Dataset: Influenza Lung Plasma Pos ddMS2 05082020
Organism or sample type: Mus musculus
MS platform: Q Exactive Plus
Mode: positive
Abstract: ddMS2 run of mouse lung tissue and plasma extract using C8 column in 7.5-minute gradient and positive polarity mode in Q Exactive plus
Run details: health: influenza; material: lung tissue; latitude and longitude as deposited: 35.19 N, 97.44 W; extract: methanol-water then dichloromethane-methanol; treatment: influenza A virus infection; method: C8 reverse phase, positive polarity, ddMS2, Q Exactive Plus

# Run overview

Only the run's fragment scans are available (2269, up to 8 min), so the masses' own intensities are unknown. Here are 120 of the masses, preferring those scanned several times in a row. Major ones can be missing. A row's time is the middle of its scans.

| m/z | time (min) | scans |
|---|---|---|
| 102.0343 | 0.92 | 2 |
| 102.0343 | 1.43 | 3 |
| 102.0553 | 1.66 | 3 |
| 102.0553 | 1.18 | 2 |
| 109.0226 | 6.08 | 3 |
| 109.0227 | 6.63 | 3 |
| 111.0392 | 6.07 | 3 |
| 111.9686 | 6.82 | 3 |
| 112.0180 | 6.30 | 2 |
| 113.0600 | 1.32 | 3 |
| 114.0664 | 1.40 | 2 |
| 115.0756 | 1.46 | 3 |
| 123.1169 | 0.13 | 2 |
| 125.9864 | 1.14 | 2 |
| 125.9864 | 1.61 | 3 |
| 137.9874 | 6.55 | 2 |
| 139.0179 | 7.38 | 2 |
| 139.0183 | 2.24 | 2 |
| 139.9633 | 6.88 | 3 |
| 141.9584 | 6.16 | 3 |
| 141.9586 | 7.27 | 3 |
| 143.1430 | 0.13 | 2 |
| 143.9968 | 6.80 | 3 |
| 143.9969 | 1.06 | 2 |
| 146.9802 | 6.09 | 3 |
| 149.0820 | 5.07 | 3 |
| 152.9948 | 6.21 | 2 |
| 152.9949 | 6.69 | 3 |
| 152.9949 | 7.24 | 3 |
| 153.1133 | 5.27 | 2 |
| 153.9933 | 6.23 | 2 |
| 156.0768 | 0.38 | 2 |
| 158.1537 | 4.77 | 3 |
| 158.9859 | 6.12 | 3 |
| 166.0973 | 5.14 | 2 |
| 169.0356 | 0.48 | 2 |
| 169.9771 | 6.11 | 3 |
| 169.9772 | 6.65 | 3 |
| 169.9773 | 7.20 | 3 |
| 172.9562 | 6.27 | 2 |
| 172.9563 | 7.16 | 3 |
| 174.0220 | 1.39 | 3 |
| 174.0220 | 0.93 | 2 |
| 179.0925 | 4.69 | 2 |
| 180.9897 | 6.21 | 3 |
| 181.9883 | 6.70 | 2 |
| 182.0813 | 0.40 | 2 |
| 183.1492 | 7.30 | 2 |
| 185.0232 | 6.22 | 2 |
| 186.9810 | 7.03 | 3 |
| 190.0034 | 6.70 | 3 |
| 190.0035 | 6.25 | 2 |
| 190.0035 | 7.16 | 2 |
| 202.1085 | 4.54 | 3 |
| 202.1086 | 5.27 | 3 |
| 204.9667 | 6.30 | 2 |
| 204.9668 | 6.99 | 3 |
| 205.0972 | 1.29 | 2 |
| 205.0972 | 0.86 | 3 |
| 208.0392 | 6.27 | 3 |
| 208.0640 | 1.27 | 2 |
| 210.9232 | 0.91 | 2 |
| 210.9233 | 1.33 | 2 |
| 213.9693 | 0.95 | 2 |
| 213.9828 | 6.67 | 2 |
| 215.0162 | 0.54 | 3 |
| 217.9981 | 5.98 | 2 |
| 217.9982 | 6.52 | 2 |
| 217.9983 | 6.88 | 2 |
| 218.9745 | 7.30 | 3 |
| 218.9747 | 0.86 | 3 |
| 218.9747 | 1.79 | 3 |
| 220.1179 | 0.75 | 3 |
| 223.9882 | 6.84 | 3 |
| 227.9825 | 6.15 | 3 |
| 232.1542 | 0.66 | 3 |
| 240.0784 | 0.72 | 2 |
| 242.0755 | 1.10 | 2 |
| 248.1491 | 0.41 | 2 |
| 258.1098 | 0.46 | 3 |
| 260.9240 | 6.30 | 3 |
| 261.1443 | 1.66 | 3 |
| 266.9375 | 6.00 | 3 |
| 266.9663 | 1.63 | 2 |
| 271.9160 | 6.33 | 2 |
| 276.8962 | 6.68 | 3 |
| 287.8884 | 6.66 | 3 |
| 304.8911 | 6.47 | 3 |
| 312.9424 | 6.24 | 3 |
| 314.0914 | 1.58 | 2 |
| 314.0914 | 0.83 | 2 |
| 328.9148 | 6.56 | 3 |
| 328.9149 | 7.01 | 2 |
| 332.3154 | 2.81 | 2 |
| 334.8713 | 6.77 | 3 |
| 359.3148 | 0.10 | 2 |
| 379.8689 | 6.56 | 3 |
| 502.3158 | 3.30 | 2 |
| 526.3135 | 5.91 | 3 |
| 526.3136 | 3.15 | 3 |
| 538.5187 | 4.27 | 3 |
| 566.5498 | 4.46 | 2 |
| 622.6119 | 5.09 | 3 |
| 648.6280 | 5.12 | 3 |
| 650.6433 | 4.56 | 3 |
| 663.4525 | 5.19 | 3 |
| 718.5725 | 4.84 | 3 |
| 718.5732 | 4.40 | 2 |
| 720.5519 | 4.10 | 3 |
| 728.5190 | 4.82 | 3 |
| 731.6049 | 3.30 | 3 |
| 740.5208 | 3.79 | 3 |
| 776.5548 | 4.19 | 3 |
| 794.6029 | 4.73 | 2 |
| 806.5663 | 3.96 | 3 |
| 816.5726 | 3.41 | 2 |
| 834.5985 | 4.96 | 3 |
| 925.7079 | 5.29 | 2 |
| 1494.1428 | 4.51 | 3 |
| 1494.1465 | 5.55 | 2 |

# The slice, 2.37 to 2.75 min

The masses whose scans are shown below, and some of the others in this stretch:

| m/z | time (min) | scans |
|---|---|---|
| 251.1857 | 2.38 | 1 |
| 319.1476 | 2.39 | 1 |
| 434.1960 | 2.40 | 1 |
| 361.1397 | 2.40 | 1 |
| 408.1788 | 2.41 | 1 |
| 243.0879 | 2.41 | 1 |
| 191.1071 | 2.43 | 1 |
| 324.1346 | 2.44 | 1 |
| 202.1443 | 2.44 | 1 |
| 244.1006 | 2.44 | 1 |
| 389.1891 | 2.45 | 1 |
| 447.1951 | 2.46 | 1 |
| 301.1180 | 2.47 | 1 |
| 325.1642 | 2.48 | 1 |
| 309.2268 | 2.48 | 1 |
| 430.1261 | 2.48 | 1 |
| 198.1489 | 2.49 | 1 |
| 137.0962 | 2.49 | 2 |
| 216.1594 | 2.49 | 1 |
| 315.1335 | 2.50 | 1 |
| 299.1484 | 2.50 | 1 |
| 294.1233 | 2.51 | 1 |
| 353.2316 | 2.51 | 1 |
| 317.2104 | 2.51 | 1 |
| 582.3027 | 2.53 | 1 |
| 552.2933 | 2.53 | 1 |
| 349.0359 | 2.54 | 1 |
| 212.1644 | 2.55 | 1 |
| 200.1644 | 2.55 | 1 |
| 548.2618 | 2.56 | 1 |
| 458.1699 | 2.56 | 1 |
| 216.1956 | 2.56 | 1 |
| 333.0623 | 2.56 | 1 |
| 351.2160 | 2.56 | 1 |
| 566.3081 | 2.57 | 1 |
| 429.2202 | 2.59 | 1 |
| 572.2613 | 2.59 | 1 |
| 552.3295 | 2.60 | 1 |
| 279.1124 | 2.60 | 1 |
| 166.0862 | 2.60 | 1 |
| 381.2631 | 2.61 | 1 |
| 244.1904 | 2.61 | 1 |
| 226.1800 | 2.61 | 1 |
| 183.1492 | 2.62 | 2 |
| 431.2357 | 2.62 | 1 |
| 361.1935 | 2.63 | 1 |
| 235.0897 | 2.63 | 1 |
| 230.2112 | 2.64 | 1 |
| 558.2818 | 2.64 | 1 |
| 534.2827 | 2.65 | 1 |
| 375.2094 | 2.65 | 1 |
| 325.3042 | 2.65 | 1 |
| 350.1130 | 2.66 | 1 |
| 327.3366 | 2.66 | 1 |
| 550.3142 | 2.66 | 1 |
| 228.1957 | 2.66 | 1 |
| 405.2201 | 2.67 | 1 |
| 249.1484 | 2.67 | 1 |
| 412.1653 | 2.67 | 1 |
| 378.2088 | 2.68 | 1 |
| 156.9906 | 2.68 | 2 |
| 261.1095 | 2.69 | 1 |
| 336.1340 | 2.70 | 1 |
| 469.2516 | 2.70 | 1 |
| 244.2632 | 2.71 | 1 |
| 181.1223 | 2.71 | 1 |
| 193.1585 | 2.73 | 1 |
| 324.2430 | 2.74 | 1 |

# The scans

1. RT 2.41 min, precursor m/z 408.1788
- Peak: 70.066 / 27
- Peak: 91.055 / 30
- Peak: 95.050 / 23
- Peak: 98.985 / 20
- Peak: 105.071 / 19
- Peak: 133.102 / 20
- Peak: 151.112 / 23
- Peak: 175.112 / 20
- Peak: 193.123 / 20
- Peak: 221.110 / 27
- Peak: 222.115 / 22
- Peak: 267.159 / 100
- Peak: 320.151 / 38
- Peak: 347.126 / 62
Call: By mass alone: 133.102 C10H13+, 105.071 C8H9+, 95.050 C6H7O+, 91.055 C7H7+, 70.066 C4H8N+. Often a marker: 91.055 (benzyl or tropylium), 70.066 (proline immonium); isomers are possible. Tentative formulas, best first: C17H31NO8P+, score 0.28. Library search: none.

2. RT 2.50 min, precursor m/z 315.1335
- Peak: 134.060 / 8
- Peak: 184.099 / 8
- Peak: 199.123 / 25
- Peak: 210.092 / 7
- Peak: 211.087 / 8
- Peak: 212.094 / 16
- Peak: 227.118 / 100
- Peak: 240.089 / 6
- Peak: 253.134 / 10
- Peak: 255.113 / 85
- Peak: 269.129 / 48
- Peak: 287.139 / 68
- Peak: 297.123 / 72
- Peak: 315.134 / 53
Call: Tentatively C=CC1=C(C)C(=O)NC1=Cc1[nH]c(C=O)c(CCC(=O)O)c1C or a related isomer (C17H18N2O4, [M+H]+). (p = 0.52).
Peak formulas, by exact mass:
  315.134 C17H19N2O4+ precursor
  297.123 C17H17N2O3+
  287.139 C16H19N2O3+
  269.129 C16H17N2O2+
  255.113 C15H15N2O2+
  253.134 C16H17N2O+
  227.118 C14H15N2O+
  212.094 C13H12N2O+•
  211.087 C13H11N2O+
  210.092 C14H12NO+
  199.123 C13H15N2+
  134.060 C8H8NO+
Ranked candidates for C17H18N2O4 [M+H]+:
  41% C=CC1=C(C)C(=O)NC1=Cc1[nH]c(C=O)c(CCC(=O)O)c1C
  23% C=CC1=C(C)C(=Cc2[nH]c(C=O)c(CCC(=O)O)c2C)NC1=O
  36% other

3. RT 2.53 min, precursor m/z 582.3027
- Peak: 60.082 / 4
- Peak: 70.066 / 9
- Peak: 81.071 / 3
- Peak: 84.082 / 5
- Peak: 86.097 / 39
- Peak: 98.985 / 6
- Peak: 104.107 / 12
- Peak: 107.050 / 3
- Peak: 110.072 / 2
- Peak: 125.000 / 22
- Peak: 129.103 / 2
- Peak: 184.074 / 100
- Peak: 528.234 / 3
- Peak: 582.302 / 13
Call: By mass alone: 104.107 C5H14NO+, 86.097 C5H12N+, 70.066 C4H8N+. Tentative formulas, best first: C31H45NNaO8+, score 0.35. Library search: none.

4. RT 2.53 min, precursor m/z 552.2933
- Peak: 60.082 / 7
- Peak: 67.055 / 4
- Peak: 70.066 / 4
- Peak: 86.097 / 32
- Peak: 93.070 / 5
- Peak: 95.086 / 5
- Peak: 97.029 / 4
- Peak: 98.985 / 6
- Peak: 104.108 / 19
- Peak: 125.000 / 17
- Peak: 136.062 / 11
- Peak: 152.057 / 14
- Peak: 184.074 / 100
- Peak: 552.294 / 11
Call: By mass alone: 104.108 C5H14NO+, 93.070 C7H9+, 86.097 C5H12N+, 60.082 C3H10N+. Often a marker: 104.108 (choline); isomers are possible. No formula scored well. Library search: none.

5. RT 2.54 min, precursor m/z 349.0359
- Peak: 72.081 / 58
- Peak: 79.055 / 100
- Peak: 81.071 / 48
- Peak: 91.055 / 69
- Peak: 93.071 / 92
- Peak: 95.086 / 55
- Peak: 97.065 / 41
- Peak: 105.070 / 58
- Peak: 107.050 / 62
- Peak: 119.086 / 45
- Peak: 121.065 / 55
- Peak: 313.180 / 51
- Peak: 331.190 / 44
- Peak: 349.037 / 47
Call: By mass alone: 119.086 C9H11+, 107.050 C7H7O+, 105.070 C8H9+, 97.065 C6H9O+, 95.086 C7H11+, 93.071 C7H9+, 91.055 C7H7+, 81.071 C6H9+, 79.055 C6H7+, 72.081 C4H10N+. Often a marker: 91.055 (benzyl or tropylium); isomers are possible. No formula scored well. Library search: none.

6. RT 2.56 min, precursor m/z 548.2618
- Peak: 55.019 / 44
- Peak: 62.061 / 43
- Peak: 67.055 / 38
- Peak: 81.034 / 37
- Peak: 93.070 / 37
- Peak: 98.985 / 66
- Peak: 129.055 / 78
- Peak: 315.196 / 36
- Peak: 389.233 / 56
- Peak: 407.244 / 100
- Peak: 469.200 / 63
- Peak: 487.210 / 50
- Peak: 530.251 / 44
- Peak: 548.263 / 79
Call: Best ion formula, uncertain: C25H43NO10P+. (p = 0.75).
Peak formulas, by exact mass:
  548.263 C25H43NO10P+ precursor
  530.251 C25H41NO9P+
  487.210 C23H36O9P+
  469.200 C23H34O8P+
  407.244 C23H35O6+
  129.055 C6H9O3+
  98.985 H4O4P+
  93.070 C7H9+
  81.034 C5H5O+
  67.055 C5H7+
  62.061 C2H8NO+
  55.019 C3H3O+

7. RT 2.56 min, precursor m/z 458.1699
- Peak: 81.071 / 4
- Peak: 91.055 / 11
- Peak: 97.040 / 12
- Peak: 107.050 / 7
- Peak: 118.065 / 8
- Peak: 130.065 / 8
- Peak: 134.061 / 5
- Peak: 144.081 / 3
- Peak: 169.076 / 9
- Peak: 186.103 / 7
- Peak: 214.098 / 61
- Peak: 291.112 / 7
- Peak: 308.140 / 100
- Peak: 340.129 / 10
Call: Best ion formula, uncertain: C26H24N3O5+. (p = 0.64).
Peak formulas, by exact mass:
  340.129 C18H18N3O4+
  308.140 C18H18N3O2+
  214.098 C12H12N3O+
  186.103 C11H12N3+
  169.076 C11H9N2+
  134.061 C8H8NO+
  130.065 C9H8N+
  118.065 C8H8N+
  107.050 C7H7O+
  97.040 C4H5N2O+
  91.055 C7H7+

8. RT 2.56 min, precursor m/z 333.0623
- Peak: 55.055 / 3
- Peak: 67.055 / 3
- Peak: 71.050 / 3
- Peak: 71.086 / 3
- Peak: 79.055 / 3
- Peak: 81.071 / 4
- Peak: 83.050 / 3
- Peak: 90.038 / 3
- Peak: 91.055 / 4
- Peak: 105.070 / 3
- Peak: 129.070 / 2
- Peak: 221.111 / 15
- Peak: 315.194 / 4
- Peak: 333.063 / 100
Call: By mass alone: 129.070 C10H9+, 105.070 C8H9+, 91.055 C7H7+, 83.050 C5H7O+, 81.071 C6H9+, 79.055 C6H7+, 71.086 C5H11+, 71.050 C4H7O+, 67.055 C5H7+, 55.055 C4H7+. Often a marker: 91.055 (benzyl or tropylium); isomers are possible. No formula scored well. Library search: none.

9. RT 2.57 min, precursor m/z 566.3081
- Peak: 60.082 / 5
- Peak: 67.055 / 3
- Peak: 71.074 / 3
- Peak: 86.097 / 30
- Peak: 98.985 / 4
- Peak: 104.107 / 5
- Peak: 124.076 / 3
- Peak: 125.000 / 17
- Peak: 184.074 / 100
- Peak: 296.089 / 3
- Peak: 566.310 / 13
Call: Best ion formula, uncertain: C24H50NNaO10P+. This ion alone may not settle the call. (p = 0.64).
Peak formulas, by exact mass:
  566.310 C24H50NNaO10P+ precursor
  104.107 C5H14NO+
  86.097 C5H12N+
  60.082 C3H10N+

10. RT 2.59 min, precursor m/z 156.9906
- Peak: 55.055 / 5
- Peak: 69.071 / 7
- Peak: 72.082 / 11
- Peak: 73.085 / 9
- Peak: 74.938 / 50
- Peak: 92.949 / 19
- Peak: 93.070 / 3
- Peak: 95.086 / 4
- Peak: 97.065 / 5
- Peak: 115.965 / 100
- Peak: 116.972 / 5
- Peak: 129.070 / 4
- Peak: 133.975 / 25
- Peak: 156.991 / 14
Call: Likely inorganic or metal-containing ion. (p = 0.80)

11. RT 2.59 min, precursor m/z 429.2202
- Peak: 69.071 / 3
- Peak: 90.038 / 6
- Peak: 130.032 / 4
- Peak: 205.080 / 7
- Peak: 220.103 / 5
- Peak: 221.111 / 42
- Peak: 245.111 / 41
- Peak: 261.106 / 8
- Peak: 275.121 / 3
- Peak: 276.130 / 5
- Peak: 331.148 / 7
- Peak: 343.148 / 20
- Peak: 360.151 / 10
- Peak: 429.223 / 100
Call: Tentative formulas, best first: C24H33N2O3S+, score 0.68. The first would be C24H32N2O3S as [M+H]+. Under C24H33N2O3S+: peaks explained: 343.148 C19H23N2O2S+, 331.148 C18H23N2O2S+, 275.121 C15H19N2OS+, 261.106 C14H17N2OS+, 245.111 C14H17N2S+, 221.111 C12H17N2S+, 205.080 C11H13N2S+, 130.032 C5H8NOS+, 90.038 C3H8NS+, 69.071 C5H9+. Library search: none.

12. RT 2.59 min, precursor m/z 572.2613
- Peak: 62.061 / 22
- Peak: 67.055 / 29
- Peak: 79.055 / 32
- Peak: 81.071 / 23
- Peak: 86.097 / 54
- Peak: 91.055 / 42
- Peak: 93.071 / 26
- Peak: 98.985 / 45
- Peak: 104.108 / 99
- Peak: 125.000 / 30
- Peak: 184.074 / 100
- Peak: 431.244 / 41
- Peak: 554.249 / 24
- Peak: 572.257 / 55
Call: Neutral losses: C2H8NO4P to 431.244. Tentative formulas, best first: C27H43NO10P+, score 0.74; C32H39NNaO7+, score 0.12. Under C27H43NO10P+: assigned ions: 184.074 C5H15NO4P+, 125.000 C2H6O4P+, 104.108 C5H14NO+, 98.985 H4O4P+, 93.071 C7H9+, 91.055 C7H7+, 86.097 C5H12N+, 81.071 C6H9+, 79.055 C6H7+, 67.055 C5H7+, 62.061 C2H8NO+. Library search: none.

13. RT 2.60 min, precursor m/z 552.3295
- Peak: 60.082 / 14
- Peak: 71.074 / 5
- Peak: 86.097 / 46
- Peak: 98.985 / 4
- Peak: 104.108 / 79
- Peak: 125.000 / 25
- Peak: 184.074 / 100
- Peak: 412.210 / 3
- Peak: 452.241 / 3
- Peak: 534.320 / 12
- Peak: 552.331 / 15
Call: A weak lead: LPC 18:2;O2, C26H50NO9P, [M+H]+. (p = 0.91).
Peak formulas, by exact mass:
  552.331 C26H51NO9P+ precursor
  534.320 C26H49NO8P+
  184.074 C5H15NO4P+
  125.000 C2H6O4P+
  104.108 C5H14NO+
  86.097 C5H12N+
  60.082 C3H10N+

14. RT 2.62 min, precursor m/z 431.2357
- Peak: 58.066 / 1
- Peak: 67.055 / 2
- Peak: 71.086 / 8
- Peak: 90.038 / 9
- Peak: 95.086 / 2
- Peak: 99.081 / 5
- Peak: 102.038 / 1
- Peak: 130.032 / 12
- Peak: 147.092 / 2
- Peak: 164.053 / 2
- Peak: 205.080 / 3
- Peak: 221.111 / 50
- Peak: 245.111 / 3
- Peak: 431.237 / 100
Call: Tentative formulas, best first: C24H35N2O3S+, score 0.83. The first would be C24H34N2O3S as [M+H]+. Under C24H35N2O3S+: fragments: 245.111 C14H17N2S+, 221.111 C12H17N2S+, 205.080 C11H13N2S+, 147.092 C9H11N2+, 130.032 C5H8NOS+, 99.081 C6H11O+, 95.086 C7H11+, 90.038 C3H8NS+, 71.086 C5H11+. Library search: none.

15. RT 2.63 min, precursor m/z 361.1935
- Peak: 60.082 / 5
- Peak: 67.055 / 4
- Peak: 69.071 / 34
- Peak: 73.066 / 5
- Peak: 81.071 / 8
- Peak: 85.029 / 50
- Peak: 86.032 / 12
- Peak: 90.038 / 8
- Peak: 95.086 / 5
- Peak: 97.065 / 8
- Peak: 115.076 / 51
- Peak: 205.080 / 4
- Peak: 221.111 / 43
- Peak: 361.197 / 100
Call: Tentative formulas, best first: C20H29N2O2S+, score 0.53. The first would be C20H28N2O2S as [M+H]+. Under C20H29N2O2S+: fragments: 221.111 C12H17N2S+, 205.080 C11H13N2S+, 115.076 C6H11O2+, 97.065 C6H9O+, 95.086 C7H11+, 90.038 C3H8NS+, 85.029 C4H5O2+, 81.071 C6H9+, 73.066 C4H9O+, 69.071 C5H9+, 67.055 C5H7+, 60.082 C3H10N+. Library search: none.

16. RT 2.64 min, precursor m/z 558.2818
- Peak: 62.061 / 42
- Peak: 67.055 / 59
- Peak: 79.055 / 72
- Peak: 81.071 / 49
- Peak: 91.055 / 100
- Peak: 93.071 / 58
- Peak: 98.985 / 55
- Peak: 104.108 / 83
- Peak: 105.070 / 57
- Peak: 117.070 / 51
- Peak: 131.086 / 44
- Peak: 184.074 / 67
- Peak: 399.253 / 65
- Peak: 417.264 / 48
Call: Neutral losses: C2H8NO4P to 417.264. Tentative formulas, best first: C27H45NO9P+, score 0.79. The first would be C27H44NO9P as [M+H]+. Under C27H45NO9P+: assigned product ions: 184.074 C5H15NO4P+, 131.086 C10H11+, 117.070 C9H9+, 105.070 C8H9+, 104.108 C5H14NO+, 98.985 H4O4P+, 93.071 C7H9+, 91.055 C7H7+, 81.071 C6H9+, 79.055 C6H7+, 67.055 C5H7+, 62.061 C2H8NO+. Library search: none.

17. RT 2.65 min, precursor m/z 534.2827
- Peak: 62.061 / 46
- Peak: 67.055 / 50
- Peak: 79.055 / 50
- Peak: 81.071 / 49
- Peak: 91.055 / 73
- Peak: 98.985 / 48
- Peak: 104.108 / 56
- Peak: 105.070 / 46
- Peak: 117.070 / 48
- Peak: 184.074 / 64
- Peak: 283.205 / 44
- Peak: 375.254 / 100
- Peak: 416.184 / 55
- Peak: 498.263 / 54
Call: Best ion formula, uncertain: C25H45NO9P+. (p = 0.52).
Peak formulas, by exact mass:
  498.263 C25H41NO7P+
  416.184 C19H31NO7P+
  375.254 C23H35O4+
  283.205 C13H32O4P+
  184.074 C5H15NO4P+
  117.070 C9H9+
  105.070 C8H9+
  104.108 C5H14NO+
  98.985 H4O4P+
  91.055 C7H7+
  81.071 C6H9+
  79.055 C6H7+
  67.055 C5H7+
  62.061 C2H8NO+

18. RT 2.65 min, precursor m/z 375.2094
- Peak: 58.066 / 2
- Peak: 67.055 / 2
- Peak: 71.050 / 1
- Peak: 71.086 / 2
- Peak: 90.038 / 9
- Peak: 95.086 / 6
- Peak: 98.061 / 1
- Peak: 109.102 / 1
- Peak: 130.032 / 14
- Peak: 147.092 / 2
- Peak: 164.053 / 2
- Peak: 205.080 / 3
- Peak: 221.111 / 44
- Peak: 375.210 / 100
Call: Tentative formulas, best first: C21H31N2O2S+, score 0.84. The first would be C21H30N2O2S as [M+H]+. Under C21H31N2O2S+: peaks explained: 221.111 C12H17N2S+, 205.080 C11H13N2S+, 147.092 C9H11N2+, 130.032 C5H8NOS+, 95.086 C7H11+, 90.038 C3H8NS+, 71.086 C5H11+, 67.055 C5H7+, 58.066 C3H8N+. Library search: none.

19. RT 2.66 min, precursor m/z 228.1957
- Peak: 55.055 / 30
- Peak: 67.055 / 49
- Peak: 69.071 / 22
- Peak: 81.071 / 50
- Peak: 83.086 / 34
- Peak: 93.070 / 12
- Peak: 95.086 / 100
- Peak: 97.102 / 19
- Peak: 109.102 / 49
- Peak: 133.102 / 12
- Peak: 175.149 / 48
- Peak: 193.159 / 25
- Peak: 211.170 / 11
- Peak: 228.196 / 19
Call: Composition C13H26NO2+; not identified further. (p = 1.00).
Peak formulas, by exact mass:
  228.196 C13H26NO2+ precursor
  211.170 C13H23O2+
  193.159 C13H21O+
  175.149 C13H19+
  133.102 C10H13+
  109.102 C8H13+
  97.102 C7H13+
  95.086 C7H11+
  93.070 C7H9+
  83.086 C6H11+
  81.071 C6H9+
  69.071 C5H9+
  67.055 C5H7+
  55.055 C4H7+

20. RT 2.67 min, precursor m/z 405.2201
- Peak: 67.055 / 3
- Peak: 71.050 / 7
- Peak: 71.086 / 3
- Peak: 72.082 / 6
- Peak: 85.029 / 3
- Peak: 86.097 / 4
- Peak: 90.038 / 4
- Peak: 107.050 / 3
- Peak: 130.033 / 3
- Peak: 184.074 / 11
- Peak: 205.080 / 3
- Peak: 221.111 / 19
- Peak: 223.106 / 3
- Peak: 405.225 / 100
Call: By mass alone: 107.050 C7H7O+, 86.097 C5H12N+, 85.029 C4H5O2+, 72.082 C4H10N+, 71.086 C5H11+, 71.050 C4H7O+, 67.055 C5H7+. No formula scored well. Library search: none.

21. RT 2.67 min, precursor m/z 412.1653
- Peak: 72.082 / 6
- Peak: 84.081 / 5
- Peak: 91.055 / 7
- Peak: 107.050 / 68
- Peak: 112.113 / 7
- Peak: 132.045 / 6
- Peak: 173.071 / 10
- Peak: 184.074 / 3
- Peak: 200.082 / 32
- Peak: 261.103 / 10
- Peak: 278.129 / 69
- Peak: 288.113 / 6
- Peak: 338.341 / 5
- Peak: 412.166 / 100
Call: Formula C25H21N3O3, ion [M+H]+. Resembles Coelenteramide (OC(Cc1ccc(O)cc1)=Nc1ncc(-c2ccc(O)cc2)nc1Cc1ccccc1) but not peak for peak; possibly an isomer. Compound class: Benzenoids / Benzene and substituted derivatives.
Peak formulas, by exact mass:
  412.166 C25H22N3O3+ precursor
  288.113 C18H14N3O+
  278.129 C17H16N3O+
  261.103 C17H13N2O+
  200.082 C11H10N3O+
  107.050 C7H7O+
  91.055 C7H7+

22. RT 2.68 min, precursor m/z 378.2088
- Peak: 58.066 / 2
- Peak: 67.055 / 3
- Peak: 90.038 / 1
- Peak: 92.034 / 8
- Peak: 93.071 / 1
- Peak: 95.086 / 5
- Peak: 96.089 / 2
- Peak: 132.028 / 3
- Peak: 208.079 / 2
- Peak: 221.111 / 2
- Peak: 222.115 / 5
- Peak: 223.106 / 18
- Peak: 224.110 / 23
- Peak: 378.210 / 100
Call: By mass alone: 95.086 C7H11+, 93.071 C7H9+, 67.055 C5H7+, 58.066 C3H8N+. No formula scored well. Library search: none.

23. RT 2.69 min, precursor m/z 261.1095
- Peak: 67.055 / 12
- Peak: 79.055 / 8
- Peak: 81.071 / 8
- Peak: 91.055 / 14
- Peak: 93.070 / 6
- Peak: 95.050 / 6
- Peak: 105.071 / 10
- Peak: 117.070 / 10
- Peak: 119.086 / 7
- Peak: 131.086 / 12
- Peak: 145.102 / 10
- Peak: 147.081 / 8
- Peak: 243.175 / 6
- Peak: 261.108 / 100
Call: By mass alone: 145.102 C11H13+, 131.086 C10H11+, 119.086 C9H11+, 117.070 C9H9+, 105.071 C8H9+, 95.050 C6H7O+, 93.070 C7H9+, 91.055 C7H7+, 81.071 C6H9+, 79.055 C6H7+, 67.055 C5H7+. Often a marker: 91.055 (benzyl or tropylium); isomers are possible. No formula scored well. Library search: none.

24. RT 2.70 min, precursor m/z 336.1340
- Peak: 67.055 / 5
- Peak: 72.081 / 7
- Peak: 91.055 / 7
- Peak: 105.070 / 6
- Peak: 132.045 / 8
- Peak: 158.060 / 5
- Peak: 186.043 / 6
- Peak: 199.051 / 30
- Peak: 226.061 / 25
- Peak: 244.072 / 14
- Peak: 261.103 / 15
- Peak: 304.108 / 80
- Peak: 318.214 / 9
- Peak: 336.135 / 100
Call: Best ion formula, uncertain: C19H18N3O3+. (p = 0.65).
Peak formulas, by exact mass:
  336.135 C19H18N3O3+ precursor
  304.108 C18H14N3O2+
  261.103 C17H13N2O+
  244.072 C12H10N3O3+
  226.061 C12H8N3O2+
  199.051 C11H7N2O2+
  158.060 C10H8NO+
  132.045 C8H6NO+
  105.070 C8H9+
  91.055 C7H7+
  72.081 C4H10N+
  67.055 C5H7+

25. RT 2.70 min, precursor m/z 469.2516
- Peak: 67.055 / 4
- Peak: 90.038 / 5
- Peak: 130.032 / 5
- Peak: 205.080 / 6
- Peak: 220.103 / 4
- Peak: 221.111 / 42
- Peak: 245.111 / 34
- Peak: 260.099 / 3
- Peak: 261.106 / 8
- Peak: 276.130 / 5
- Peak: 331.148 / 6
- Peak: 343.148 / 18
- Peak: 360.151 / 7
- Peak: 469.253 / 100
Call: Tentative formulas, best first: C27H37N2O3S+, score 0.67. The first would be C27H36N2O3S as [M+H]+. Under C27H37N2O3S+: fragments: 343.148 C19H23N2O2S+, 331.148 C18H23N2O2S+, 261.106 C14H17N2OS+, 245.111 C14H17N2S+, 221.111 C12H17N2S+, 205.080 C11H13N2S+, 130.032 C5H8NOS+, 90.038 C3H8NS+, 67.055 C5H7+. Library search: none.

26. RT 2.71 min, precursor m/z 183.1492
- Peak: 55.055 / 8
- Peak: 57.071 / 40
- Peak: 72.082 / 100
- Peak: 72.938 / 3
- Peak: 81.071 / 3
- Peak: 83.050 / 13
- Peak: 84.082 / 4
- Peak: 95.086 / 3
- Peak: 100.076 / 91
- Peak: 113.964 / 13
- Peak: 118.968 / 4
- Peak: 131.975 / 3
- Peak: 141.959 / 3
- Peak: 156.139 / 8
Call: Composition C10H19N2O+; not identified further. (p = 1.00).
Peak formulas, by exact mass:
  156.139 C9H18NO+
  100.076 C5H10NO+
  83.050 C5H7O+
  72.082 C4H10N+
  57.071 C4H9+
  55.055 C4H7+

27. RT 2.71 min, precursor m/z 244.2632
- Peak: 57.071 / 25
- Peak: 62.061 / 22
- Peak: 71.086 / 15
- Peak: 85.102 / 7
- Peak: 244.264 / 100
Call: C15H34NO+; most likely C15H33NO as [M+H]+. No structure assigned. (p = 0.99).
Peak formulas, by exact mass:
  244.264 C15H34NO+ precursor
  85.102 C6H13+
  71.086 C5H11+
  62.061 C2H8NO+
  57.071 C4H9+
Ranked candidates for C15H33NO [M+H]+:
  16% 2-(tridecan-2-ylamino)ethanol, CCCCCCCCCCCC(C)NCCO
  84% other

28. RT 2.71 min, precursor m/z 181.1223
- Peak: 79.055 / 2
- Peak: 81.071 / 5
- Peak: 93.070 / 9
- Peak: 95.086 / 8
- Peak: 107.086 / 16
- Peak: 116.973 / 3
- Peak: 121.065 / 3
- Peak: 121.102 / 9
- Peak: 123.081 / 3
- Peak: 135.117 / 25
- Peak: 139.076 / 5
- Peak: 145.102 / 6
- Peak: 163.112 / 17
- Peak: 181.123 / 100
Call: C11H16O2, seen as [M+H]+. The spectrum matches Dihydroactinidiolide, CC1(C)CCCC2(C)OC(=O)C=C12 (MSI level 2).
Peak formulas, by exact mass:
  181.123 C11H17O2+ precursor
  163.112 C11H15O+
  145.102 C11H13+
  139.076 C8H11O2+
  135.117 C10H15+
  123.081 C8H11O+
  121.102 C9H13+
  121.065 C8H9O+
  107.086 C8H11+
  95.086 C7H11+
  93.070 C7H9+
  81.071 C6H9+
  79.055 C6H7+

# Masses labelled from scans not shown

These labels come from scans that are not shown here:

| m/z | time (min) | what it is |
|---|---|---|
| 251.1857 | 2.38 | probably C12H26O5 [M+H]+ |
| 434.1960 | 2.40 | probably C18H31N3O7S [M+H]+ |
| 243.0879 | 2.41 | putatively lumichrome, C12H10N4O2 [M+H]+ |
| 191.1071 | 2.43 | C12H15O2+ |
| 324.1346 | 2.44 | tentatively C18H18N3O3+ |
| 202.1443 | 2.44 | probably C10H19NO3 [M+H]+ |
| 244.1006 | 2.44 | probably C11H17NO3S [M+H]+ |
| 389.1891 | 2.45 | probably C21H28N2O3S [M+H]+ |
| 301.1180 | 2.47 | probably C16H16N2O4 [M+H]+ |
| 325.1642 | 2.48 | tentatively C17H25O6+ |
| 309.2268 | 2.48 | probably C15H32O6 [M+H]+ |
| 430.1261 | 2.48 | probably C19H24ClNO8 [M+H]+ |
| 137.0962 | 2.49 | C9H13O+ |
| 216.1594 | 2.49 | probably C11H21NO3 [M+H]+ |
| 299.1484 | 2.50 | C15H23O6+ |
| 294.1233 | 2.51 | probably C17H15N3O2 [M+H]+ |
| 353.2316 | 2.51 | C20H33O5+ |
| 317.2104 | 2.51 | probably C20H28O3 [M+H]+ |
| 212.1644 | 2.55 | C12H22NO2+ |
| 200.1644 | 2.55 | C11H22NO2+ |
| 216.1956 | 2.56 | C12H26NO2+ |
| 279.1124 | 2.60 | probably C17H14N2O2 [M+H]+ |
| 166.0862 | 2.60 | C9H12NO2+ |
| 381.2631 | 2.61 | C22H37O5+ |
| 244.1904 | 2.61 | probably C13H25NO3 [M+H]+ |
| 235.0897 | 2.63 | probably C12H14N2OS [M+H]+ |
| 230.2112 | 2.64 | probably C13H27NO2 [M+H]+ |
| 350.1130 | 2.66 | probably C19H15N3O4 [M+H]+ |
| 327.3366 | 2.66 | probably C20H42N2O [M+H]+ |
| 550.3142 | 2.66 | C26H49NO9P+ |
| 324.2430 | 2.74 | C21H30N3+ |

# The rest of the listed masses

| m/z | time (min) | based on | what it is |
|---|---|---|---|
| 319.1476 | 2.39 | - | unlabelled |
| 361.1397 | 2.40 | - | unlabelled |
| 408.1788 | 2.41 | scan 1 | unlabelled |
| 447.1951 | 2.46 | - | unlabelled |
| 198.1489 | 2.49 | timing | probably [M+H-H2O]+ of the molecule that gives 216.1594 (C11H21NO3) |
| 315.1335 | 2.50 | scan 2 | tentatively C=CC1=C(C)C(=O)NC1=Cc1[nH]c(C=O)c(CCC(=O)O)c1C or an isomer, C17H18N2O4 [M+H]+ |
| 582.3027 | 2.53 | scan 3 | unlabelled |
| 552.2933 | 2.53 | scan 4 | unlabelled |
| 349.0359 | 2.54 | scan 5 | unlabelled |
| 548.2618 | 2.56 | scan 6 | tentatively C25H43NO10P+ |
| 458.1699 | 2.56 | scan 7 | tentatively C26H24N3O5+ |
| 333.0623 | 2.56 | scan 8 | unlabelled |
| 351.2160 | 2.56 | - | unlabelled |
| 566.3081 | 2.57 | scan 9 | tentatively C24H50NNaO10P+ |
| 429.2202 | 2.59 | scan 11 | unlabelled |
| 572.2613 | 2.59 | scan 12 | unlabelled |
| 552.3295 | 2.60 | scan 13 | tentatively LPC 18:2;O2, C26H50NO9P [M+H]+ |
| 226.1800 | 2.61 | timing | probably [M+H-H2O]+ of the molecule that gives 244.1904 (C13H25NO3) |
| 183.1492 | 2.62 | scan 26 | C10H19N2O+ |
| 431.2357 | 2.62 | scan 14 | unlabelled |
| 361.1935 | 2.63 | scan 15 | unlabelled |
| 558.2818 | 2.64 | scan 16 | unlabelled |
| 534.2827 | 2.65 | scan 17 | tentatively C25H45NO9P+ |
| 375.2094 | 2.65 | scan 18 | unlabelled |
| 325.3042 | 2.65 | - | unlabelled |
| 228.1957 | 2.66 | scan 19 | C13H26NO2+ |
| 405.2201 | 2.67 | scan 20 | unlabelled |
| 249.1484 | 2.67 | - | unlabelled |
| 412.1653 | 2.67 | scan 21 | tentatively Coelenteramide or an isomer, C25H21N3O3 [M+H]+ |
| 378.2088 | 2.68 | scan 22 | unlabelled |
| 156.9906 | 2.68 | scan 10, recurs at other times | probably an inorganic or metal-containing ion (perhaps background, or a peak's tail) |
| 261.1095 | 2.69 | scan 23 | unlabelled |
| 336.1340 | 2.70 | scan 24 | tentatively C19H18N3O3+ |
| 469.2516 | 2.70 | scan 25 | unlabelled |
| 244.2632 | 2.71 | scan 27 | probably C15H33NO [M+H]+ |
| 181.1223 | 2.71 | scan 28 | putatively Dihydroactinidiolide, C11H16O2 [M+H]+ |
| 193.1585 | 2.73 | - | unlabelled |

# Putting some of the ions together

- At 2.49 min, 2 masses probably come from one molecule, C11H21NO3: 216.1594 [M+H]+ and 198.1489 [M+H-H2O]+.
- At 2.61 min, 2 masses probably come from one molecule, C13H25NO3: 244.1904 [M+H]+ and 226.1800 [M+H-H2O]+.